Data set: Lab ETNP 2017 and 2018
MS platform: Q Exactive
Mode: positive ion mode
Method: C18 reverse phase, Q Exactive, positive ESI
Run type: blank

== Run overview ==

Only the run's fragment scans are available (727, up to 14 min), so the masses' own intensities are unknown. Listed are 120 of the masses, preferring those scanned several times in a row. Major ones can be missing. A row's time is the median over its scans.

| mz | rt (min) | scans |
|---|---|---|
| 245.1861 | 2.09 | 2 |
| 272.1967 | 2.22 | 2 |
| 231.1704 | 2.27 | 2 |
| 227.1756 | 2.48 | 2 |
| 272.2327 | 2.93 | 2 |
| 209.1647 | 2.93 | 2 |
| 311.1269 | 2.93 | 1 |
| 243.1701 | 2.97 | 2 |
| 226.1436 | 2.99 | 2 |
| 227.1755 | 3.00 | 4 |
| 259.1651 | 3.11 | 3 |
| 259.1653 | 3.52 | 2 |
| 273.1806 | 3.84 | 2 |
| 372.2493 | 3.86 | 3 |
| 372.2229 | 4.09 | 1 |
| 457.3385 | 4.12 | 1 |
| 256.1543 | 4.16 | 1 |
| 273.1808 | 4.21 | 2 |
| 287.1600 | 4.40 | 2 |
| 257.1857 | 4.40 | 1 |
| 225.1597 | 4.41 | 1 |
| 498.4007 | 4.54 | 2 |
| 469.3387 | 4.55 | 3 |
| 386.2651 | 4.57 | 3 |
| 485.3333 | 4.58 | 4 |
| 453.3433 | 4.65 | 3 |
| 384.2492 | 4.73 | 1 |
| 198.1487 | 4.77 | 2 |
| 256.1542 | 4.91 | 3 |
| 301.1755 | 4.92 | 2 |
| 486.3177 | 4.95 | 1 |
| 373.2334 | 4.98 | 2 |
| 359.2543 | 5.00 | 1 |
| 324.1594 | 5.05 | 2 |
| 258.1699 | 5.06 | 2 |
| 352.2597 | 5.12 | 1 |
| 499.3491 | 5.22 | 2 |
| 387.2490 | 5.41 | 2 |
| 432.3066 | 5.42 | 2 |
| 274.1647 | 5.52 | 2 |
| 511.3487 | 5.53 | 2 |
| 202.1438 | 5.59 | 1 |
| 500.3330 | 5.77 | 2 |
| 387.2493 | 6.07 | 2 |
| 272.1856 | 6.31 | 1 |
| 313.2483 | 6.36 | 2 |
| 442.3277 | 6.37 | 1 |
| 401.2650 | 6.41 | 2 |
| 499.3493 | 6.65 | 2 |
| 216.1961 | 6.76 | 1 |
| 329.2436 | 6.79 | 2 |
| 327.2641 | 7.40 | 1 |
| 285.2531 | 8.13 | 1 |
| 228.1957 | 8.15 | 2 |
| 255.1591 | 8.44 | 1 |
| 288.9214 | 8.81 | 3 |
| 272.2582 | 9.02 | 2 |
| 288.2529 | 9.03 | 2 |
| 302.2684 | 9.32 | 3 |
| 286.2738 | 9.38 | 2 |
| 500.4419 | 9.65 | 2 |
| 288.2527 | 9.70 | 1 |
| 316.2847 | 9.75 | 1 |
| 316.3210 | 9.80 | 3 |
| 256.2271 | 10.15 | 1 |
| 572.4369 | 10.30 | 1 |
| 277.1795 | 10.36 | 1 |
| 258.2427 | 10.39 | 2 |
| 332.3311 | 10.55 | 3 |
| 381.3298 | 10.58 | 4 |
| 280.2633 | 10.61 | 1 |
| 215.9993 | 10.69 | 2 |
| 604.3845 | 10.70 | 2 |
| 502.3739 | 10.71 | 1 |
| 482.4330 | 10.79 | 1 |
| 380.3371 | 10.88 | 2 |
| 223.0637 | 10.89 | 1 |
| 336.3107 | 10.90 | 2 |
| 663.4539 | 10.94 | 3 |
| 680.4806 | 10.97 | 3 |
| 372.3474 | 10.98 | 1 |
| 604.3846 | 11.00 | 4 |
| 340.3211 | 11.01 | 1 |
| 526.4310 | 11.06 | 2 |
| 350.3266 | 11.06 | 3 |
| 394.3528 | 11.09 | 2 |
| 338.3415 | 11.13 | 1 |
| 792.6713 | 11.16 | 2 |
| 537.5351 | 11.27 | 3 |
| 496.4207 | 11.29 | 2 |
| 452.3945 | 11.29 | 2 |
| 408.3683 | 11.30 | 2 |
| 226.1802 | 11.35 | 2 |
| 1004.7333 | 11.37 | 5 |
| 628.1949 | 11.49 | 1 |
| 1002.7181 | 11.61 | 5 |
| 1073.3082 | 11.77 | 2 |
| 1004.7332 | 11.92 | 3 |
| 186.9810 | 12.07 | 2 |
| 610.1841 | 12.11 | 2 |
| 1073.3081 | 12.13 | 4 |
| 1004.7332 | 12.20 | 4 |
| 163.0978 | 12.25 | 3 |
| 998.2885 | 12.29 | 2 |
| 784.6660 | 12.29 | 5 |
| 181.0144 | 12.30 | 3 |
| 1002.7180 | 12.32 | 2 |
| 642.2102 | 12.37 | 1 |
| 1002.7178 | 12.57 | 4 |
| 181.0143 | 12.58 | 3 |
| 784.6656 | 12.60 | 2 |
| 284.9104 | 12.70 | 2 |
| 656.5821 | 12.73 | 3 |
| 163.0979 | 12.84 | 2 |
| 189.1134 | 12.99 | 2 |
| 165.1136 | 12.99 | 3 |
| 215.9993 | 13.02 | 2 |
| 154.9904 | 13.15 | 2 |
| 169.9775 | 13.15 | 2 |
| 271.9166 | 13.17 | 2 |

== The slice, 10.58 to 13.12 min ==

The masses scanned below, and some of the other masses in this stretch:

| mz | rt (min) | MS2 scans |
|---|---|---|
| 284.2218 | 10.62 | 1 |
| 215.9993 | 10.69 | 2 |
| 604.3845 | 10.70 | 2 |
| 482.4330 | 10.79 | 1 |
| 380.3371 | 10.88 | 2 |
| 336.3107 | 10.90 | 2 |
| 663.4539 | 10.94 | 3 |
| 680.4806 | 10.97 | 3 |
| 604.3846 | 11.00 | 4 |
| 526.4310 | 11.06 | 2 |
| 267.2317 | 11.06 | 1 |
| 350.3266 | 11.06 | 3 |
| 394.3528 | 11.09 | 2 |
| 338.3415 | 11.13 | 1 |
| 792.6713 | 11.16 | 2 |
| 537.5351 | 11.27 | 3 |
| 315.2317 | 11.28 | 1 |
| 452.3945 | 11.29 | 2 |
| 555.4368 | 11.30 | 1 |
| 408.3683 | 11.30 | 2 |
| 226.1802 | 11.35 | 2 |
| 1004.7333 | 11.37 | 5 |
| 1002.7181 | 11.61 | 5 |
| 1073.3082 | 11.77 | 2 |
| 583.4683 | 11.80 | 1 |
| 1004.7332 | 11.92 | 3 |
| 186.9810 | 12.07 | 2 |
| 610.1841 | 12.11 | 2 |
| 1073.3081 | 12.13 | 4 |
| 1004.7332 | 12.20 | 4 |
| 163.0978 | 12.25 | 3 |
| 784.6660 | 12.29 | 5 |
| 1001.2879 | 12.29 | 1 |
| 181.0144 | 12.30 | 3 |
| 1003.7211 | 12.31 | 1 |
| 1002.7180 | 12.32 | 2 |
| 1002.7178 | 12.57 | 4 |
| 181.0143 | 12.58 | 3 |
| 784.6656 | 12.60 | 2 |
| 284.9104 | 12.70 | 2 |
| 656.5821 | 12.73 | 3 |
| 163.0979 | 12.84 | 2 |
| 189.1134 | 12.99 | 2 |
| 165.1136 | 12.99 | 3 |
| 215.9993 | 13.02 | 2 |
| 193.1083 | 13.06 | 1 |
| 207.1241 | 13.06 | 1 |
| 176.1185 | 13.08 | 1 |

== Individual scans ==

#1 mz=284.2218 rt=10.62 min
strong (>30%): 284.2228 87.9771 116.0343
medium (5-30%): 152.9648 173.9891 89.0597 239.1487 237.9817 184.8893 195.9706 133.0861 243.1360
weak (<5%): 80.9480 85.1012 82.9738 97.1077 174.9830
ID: Small ions: 133.0861 C6H13O3+, 116.0343 C4H6NO3+, 89.0597 C4H9O2+, 85.1012 C6H13+. Possible markers: 133.0861 (polyethylene glycol unit), 89.0597 (polyethylene glycol unit).

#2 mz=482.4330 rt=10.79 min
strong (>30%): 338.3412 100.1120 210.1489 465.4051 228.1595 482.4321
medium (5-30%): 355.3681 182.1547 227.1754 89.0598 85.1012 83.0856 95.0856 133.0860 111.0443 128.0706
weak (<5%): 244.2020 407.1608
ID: Ranked ion formulas (unconfirmed): C28H56N3O3+ 0.78. The first would be C28H55N3O3 as [M+H]+. If C28H56N3O3+: peaks explained: 465.4051 C28H53N2O3+, 355.3681 C22H47N2O+, 338.3412 C22H44NO+, 244.2020 C12H26N3O2+, 228.1595 C12H22NO3+, 227.1754 C12H23N2O2+, 210.1489 C12H20NO2+, 182.1547 C11H20NO+, 128.0706 C6H10NO2+, 111.0443 C6H7O2+, 100.1120 C6H14N+, 95.0856 C7H11+, 85.1012 C6H13+, 83.0856 C6H11+. Precursor loses NH3 to 465.4051.

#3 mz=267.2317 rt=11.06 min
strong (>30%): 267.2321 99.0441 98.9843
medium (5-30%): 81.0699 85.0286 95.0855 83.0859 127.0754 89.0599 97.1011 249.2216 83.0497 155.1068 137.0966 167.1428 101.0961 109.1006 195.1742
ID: The ion is C17H31O2+.
Fragment ions:
  m/z 267.2321 C17H31O2+ (precursor)
  m/z 249.2216 C17H29O+ (H2O lost)
  m/z 195.1742 C13H23O+ (C4H8O lost)
  m/z 167.1428 C11H19O+
  m/z 155.1068 C9H15O2+
  m/z 137.0966 C9H13O+
  m/z 127.0754 C7H11O2+
  m/z 109.1006 C8H13+
  m/z 101.0961 C6H13O+
  m/z 99.0441 C5H7O2+
  m/z 97.1011 C7H13+
  m/z 95.0855 C7H11+
  m/z 85.0286 C4H5O2+
  m/z 83.0859 C6H11+
  m/z 83.0497 C5H7O+
  m/z 81.0699 C6H9+

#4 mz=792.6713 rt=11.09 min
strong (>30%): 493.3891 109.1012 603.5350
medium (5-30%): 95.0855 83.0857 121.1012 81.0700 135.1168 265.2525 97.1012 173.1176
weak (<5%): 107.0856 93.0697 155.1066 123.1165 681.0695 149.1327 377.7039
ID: C48H90NO7+; most likely C48H86O7 as [M+NH4]+. No structure assigned. Likely class: Glycerolipids.
Fragment ions:
  m/z 603.5350 C39H71O4+
  m/z 493.3891 C30H53O5+
  m/z 265.2525 C18H33O+
  m/z 173.1176 C9H17O3+
  m/z 135.1168 C10H15+
  m/z 121.1012 C9H13+
  m/z 109.1012 C8H13+
  m/z 107.0856 C8H11+
  m/z 97.1012 C7H13+
  m/z 95.0855 C7H11+
  m/z 83.0857 C6H11+
  m/z 81.0700 C6H9+

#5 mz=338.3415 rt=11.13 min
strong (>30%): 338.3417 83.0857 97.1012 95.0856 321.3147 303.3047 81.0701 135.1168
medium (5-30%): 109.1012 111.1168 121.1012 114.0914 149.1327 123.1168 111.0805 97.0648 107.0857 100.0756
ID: The ion is C22H44NO+. Likely class: Fatty Acyls.
Fragment ions:
  m/z 338.3417 C22H44NO+ (precursor)
  m/z 321.3147 C22H41O+ (NH3 lost)
  m/z 303.3047 C22H39+ (H2O + NH3 lost)
  m/z 149.1327 C11H17+
  m/z 135.1168 C10H15+
  m/z 123.1168 C9H15+
  m/z 121.1012 C9H13+
  m/z 114.0914 C6H12NO+
  m/z 111.1168 C8H15+
  m/z 111.0805 C7H11O+
  m/z 109.1012 C8H13+
  m/z 107.0857 C8H11+
  m/z 100.0756 C5H10NO+
  m/z 97.1012 C7H13+
  m/z 97.0648 C6H9O+
  m/z 95.0856 C7H11+
  m/z 83.0857 C6H11+
  m/z 81.0701 C6H9+

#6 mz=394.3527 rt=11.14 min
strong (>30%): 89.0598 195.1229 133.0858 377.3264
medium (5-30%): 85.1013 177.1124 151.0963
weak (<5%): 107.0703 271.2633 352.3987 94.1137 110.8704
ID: C21H48NO5+; most likely C21H44O5 as [M+NH4]+. No structure assigned. Likely class: Organooxygen compounds.
Fragment ions:
  m/z 377.3264 C21H45O5+ (NH3 lost)
  m/z 195.1229 C8H19O5+
  m/z 151.0963 C6H15O4+
  m/z 107.0703 C4H11O3+
  m/z 85.1013 C6H13+
Ranked candidates for C21H44O5 [M+NH4]+:
  2-[2-[2-(2-tridecoxyethoxy)ethoxy]ethoxy]ethanol, CCCCCCCCCCCCCOCCOCCOCCOCCO 13%
  2-[2-[2-(2-tridecan-7-yloxyethoxy)ethoxy]ethoxy]ethanol, CCCCCCC(CCCCCC)OCCOCCOCCOCCO 6%
  CCCCCCCCCCCC(C)OCCOCCOCCOCCO (in silico) 4%
  something else 77%

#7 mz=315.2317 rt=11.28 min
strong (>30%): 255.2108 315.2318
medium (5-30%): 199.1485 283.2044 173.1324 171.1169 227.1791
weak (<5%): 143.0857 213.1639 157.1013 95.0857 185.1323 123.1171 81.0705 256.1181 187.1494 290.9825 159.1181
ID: The ion is C21H31O2+. Likely class: Prenol lipids.
Fragment ions:
  m/z 315.2318 C21H31O2+ (precursor)
  m/z 255.2108 C19H27+ (C2H4O2 lost)
  m/z 227.1791 C17H23+ (C4H8O2 lost)
  m/z 213.1639 C16H21+
  m/z 199.1485 C15H19+
  m/z 173.1324 C13H17+
  m/z 171.1169 C13H15+
  m/z 143.0857 C11H11+

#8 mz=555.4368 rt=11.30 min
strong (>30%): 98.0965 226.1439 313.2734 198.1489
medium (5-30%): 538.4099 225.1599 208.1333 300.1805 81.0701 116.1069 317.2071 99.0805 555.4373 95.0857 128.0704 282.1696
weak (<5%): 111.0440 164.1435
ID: Best ion formula, uncertain: C31H59N2O6+.
Fragment ions:
  m/z 555.4373 C31H59N2O6+ (precursor)
  m/z 538.4099 C31H56NO6+ (NH3 lost)
  m/z 317.2071 C15H29N2O5+
  m/z 313.2734 C19H37O3+
  m/z 300.1805 C15H26NO5+
  m/z 282.1696 C15H24NO4+
  m/z 226.1439 C12H20NO3+
  m/z 225.1599 C12H21N2O2+
  m/z 208.1333 C12H18NO2+
  m/z 198.1489 C11H20NO2+
  m/z 128.0704 C6H10NO2+
  m/z 116.1069 C6H14NO+
  m/z 111.0440 C6H7O2+
  m/z 99.0805 C6H11O+
  m/z 98.0965 C6H12N+
  m/z 95.0857 C7H11+
  m/z 81.0701 C6H9+

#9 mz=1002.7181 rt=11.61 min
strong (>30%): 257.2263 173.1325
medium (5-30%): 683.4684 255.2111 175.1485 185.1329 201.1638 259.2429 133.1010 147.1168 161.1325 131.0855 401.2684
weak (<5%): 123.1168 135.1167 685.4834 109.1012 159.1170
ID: Best ion formula, uncertain: C65H96NO7+.
Fragment ions:
  m/z 683.4684 C45H63O5+
  m/z 401.2684 C25H37O4+
  m/z 259.2429 C19H31+
  m/z 257.2263 C19H29+
  m/z 255.2111 C19H27+
  m/z 201.1638 C15H21+
  m/z 185.1329 C14H17+
  m/z 175.1485 C13H19+
  m/z 173.1325 C13H17+
  m/z 161.1325 C12H17+
  m/z 147.1168 C11H15+
  m/z 133.1010 C10H13+
  m/z 131.0855 C10H11+
  m/z 123.1168 C9H15+

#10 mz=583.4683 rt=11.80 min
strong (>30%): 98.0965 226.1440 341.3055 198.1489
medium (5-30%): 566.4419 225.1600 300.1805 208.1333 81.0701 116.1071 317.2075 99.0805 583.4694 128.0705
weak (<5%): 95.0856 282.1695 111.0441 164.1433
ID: Best ion formula, uncertain: C33H63N2O6+.
Fragment ions:
  m/z 583.4694 C33H63N2O6+ (precursor)
  m/z 566.4419 C33H60NO6+ (NH3 lost)
  m/z 341.3055 C21H41O3+
  m/z 317.2075 C15H29N2O5+
  m/z 300.1805 C15H26NO5+
  m/z 282.1695 C15H24NO4+
  m/z 226.1440 C12H20NO3+
  m/z 225.1600 C12H21N2O2+
  m/z 208.1333 C12H18NO2+
  m/z 198.1489 C11H20NO2+
  m/z 128.0705 C6H10NO2+
  m/z 116.1071 C6H14NO+
  m/z 111.0441 C6H7O2+
  m/z 99.0805 C6H11O+
  m/z 98.0965 C6H12N+
  m/z 95.0856 C7H11+
  m/z 81.0701 C6H9+

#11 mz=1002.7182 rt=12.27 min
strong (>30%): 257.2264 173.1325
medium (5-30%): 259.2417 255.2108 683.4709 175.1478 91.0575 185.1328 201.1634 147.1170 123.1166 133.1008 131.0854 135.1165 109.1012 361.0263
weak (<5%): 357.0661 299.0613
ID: Best ion formula, uncertain: C65H96NO7+.
Fragment ions:
  m/z 683.4709 C48H61NO2+•
  m/z 259.2417 C19H31+
  m/z 257.2264 C19H29+
  m/z 255.2108 C19H27+
  m/z 201.1634 C15H21+
  m/z 185.1328 C14H17+
  m/z 175.1478 C13H19+
  m/z 173.1325 C13H17+
  m/z 147.1170 C11H15+
  m/z 135.1165 C10H15+
  m/z 133.1008 C10H13+
  m/z 131.0854 C10H11+
  m/z 123.1166 C9H15+
  m/z 109.1012 C8H13+

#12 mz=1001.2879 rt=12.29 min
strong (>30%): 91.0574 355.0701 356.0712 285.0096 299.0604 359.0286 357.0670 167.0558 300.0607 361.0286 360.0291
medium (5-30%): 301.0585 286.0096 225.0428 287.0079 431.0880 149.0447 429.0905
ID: Small ions: 149.0447 C5H9O5+.

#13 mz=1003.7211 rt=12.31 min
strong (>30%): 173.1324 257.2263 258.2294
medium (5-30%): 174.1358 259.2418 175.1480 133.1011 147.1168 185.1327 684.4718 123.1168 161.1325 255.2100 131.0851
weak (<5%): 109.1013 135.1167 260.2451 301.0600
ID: Small ions: 173.1324 C13H17+, 161.1325 C12H17+, 147.1168 C11H15+, 133.1011 C10H13+, 131.0851 C10H11+, 123.1168 C9H15+.

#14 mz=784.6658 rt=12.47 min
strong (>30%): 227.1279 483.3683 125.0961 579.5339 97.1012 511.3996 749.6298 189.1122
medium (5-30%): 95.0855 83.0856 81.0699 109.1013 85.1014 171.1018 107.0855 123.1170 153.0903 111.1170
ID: Best ion formula, uncertain: C46H90NO8+.
Fragment ions:
  m/z 749.6298 C46H85O7+ (H2O + NH3 lost)
  m/z 579.5339 C37H71O4+
  m/z 511.3996 C30H55O6+
  m/z 483.3683 C28H51O6+
  m/z 227.1279 C12H19O4+
  m/z 189.1122 C9H17O4+
  m/z 171.1018 C9H15O3+
  m/z 153.0903 C9H13O2+
  m/z 125.0961 C8H13O+
  m/z 123.1170 C9H15+
  m/z 111.1170 C8H15+
  m/z 109.1013 C8H13+
  m/z 107.0855 C8H11+
  m/z 97.1012 C7H13+
  m/z 95.0855 C7H11+
  m/z 85.1014 C6H13+
  m/z 83.0856 C6H11+
  m/z 81.0699 C6H9+

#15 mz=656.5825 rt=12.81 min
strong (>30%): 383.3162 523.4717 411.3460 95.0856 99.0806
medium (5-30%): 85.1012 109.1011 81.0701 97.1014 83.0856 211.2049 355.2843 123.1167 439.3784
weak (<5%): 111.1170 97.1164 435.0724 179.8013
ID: Lipid: TG 36:0 (C39H74O6, [M+NH4]+).
Fragment ions:
  m/z 523.4717 C33H63O4+
  m/z 439.3784 C27H51O4+
  m/z 411.3460 C25H47O4+
  m/z 383.3162 C23H43O4+
  m/z 355.2843 C21H39O4+
  m/z 211.2049 C14H27O+
  m/z 123.1167 C9H15+
  m/z 109.1011 C8H13+
  m/z 99.0806 C6H11O+
  m/z 97.1014 C7H13+
  m/z 95.0856 C7H11+
  m/z 85.1012 C6H13+
  m/z 83.0856 C6H11+
  m/z 81.0701 C6H9+

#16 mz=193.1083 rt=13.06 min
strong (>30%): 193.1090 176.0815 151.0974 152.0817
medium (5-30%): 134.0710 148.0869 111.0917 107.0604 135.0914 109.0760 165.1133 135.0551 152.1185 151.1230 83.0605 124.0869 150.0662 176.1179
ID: Best ion formula, uncertain: C9H13N4O+.
Fragment ions:
  m/z 193.1090 C9H13N4O+ (precursor)
  m/z 176.0815 C9H10N3O+ (NH3 lost)
  m/z 165.1133 C8H13N4+ (CO lost)
  m/z 152.0817 C7H10N3O+ (C2H3N lost)
  m/z 151.0974 C7H11N4+ (C2H2O lost)
  m/z 150.0662 C7H8N3O+ (C2H5N lost)
  m/z 148.0869 C8H10N3+ (CH3NO lost)
  m/z 135.0914 C8H11N2+ (CH2N2O lost)
  m/z 135.0551 C7H7N2O+ (C2H6N2 lost)
  m/z 134.0710 C7H8N3+ (C2H5NO lost)
  m/z 124.0869 C6H10N3+ (C3H3NO lost)
  m/z 111.0917 C6H11N2+ (C3H2N2O lost)
  m/z 109.0760 C6H9N2+ (C3H4N2O lost)
  m/z 107.0604 C6H7N2+ (C3H6N2O lost)
  m/z 83.0605 C4H7N2+

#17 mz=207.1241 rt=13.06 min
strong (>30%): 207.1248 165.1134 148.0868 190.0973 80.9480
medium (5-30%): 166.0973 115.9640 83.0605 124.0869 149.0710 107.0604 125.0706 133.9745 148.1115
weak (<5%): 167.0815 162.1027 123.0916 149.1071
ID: The ion is C10H15N4O+.
Fragment ions:
  m/z 207.1248 C10H15N4O+ (precursor)
  m/z 190.0973 C10H12N3O+ (NH3 lost)
  m/z 166.0973 C8H12N3O+ (C2H3N lost)
  m/z 165.1134 C8H13N4+ (C2H2O lost)
  m/z 162.1027 C9H12N3+ (CH3NO lost)
  m/z 149.1071 C9H13N2+ (CH2N2O lost)
  m/z 149.0710 C8H9N2O+ (C2H6N2 lost)
  m/z 148.0868 C8H10N3+ (C2H5NO lost)
  m/z 125.0706 C6H9N2O+ (C4H6N2 lost)
  m/z 124.0869 C6H10N3+ (C4H5NO lost)
  m/z 123.0916 C7H11N2+ (C3H4N2O lost)
  m/z 107.0604 C6H7N2+
  m/z 83.0605 C4H7N2+

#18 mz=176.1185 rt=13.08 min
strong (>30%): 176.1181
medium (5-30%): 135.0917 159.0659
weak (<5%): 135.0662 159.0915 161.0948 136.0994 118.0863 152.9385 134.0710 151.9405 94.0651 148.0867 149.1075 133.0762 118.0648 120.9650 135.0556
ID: The ion is C10H14N3+.
Fragment ions:
  m/z 176.1181 C10H14N3+ (precursor)
  m/z 161.0948 C9H11N3+•
  m/z 159.0915 C10H11N2+ (NH3 lost)
  m/z 149.1075 C9H13N2+ (HCN lost)
  m/z 148.0867 C8H10N3+ (C2H4 lost)
  m/z 136.0994 C8H12N2+•
  m/z 135.0917 C8H11N2+ (C2H3N lost)
  m/z 134.0710 C7H8N3+ (C3H6 lost)
  m/z 133.0762 C8H9N2+ (C2H5N lost)
  m/z 118.0648 C8H8N+ (C2H6N2 lost)
  m/z 94.0651 C6H8N+ (C4H6N2 lost)

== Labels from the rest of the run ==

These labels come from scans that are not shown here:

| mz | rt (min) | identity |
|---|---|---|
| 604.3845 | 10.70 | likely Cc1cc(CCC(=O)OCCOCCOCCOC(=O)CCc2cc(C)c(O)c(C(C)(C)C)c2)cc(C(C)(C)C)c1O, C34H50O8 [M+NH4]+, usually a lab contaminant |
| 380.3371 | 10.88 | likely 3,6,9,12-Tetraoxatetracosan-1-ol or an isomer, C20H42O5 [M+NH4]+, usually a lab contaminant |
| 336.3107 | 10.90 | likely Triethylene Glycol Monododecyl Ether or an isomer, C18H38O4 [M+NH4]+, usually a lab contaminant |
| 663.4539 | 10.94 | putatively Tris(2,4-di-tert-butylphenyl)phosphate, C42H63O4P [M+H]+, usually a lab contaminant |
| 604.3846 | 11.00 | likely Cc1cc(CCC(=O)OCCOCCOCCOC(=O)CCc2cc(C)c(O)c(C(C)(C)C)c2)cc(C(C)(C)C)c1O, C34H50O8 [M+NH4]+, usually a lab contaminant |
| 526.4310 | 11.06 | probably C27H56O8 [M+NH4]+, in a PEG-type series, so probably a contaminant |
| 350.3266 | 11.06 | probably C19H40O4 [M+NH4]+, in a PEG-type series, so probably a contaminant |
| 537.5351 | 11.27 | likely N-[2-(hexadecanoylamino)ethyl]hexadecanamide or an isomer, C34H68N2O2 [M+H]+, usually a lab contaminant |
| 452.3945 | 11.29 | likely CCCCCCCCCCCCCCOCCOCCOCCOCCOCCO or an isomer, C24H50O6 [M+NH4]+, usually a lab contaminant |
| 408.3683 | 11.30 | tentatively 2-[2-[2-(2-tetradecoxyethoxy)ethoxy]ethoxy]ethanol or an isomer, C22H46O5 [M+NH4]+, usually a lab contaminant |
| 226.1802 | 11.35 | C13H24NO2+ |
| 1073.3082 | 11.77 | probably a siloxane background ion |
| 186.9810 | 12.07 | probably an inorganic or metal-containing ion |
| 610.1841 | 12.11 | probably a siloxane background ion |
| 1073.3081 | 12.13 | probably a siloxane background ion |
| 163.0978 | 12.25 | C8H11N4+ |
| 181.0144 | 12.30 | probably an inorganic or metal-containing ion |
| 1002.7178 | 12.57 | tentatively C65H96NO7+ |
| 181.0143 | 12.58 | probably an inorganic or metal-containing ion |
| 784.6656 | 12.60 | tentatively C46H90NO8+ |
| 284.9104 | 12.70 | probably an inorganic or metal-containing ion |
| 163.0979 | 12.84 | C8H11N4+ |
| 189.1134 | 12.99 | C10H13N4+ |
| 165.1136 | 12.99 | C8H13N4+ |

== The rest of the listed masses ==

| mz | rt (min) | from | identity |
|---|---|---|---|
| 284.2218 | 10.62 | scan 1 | not assigned |
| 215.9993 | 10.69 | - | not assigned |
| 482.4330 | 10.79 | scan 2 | not assigned |
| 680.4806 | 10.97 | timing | probably [M+NH4]+ of the molecule that gives 663.4539 (putatively Tris(2,4-di-tert-butylphenyl)phosphate), usually a lab contaminant |
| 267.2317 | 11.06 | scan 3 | C17H31O2+ |
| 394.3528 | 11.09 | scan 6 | probably C21H44O5 [M+NH4]+, in a PEG-type series, so probably a contaminant |
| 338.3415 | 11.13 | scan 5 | C22H44NO+ |
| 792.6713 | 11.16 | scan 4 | probably C48H86O7 [M+NH4]+ |
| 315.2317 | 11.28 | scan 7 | C21H31O2+ |
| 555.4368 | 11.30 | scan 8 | tentatively C31H59N2O6+ |
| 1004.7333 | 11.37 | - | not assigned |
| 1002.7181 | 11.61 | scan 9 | tentatively C65H96NO7+ |
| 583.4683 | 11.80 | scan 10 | tentatively C33H63N2O6+ |
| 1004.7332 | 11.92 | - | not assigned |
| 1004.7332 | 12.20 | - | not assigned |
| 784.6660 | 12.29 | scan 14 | tentatively C46H90NO8+ |
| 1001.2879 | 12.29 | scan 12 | not assigned |
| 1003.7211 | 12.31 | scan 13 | not assigned |
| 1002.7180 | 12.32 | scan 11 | tentatively C65H96NO7+ |
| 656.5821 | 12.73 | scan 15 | TG 36:0, C39H74O6 [M+NH4]+ |
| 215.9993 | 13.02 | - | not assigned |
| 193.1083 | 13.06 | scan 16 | tentatively C9H13N4O+ |
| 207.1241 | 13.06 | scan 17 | C10H15N4O+ |
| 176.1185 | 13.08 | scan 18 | C10H14N3+ |

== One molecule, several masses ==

- At 10.94 min, 2 masses probably come from one molecule, putatively Tris(2,4-di-tert-butylphenyl)phosphate (C42H63O4P), usually a lab contaminant: 663.4539 [M+H]+ and 680.4806 [M+NH4]+.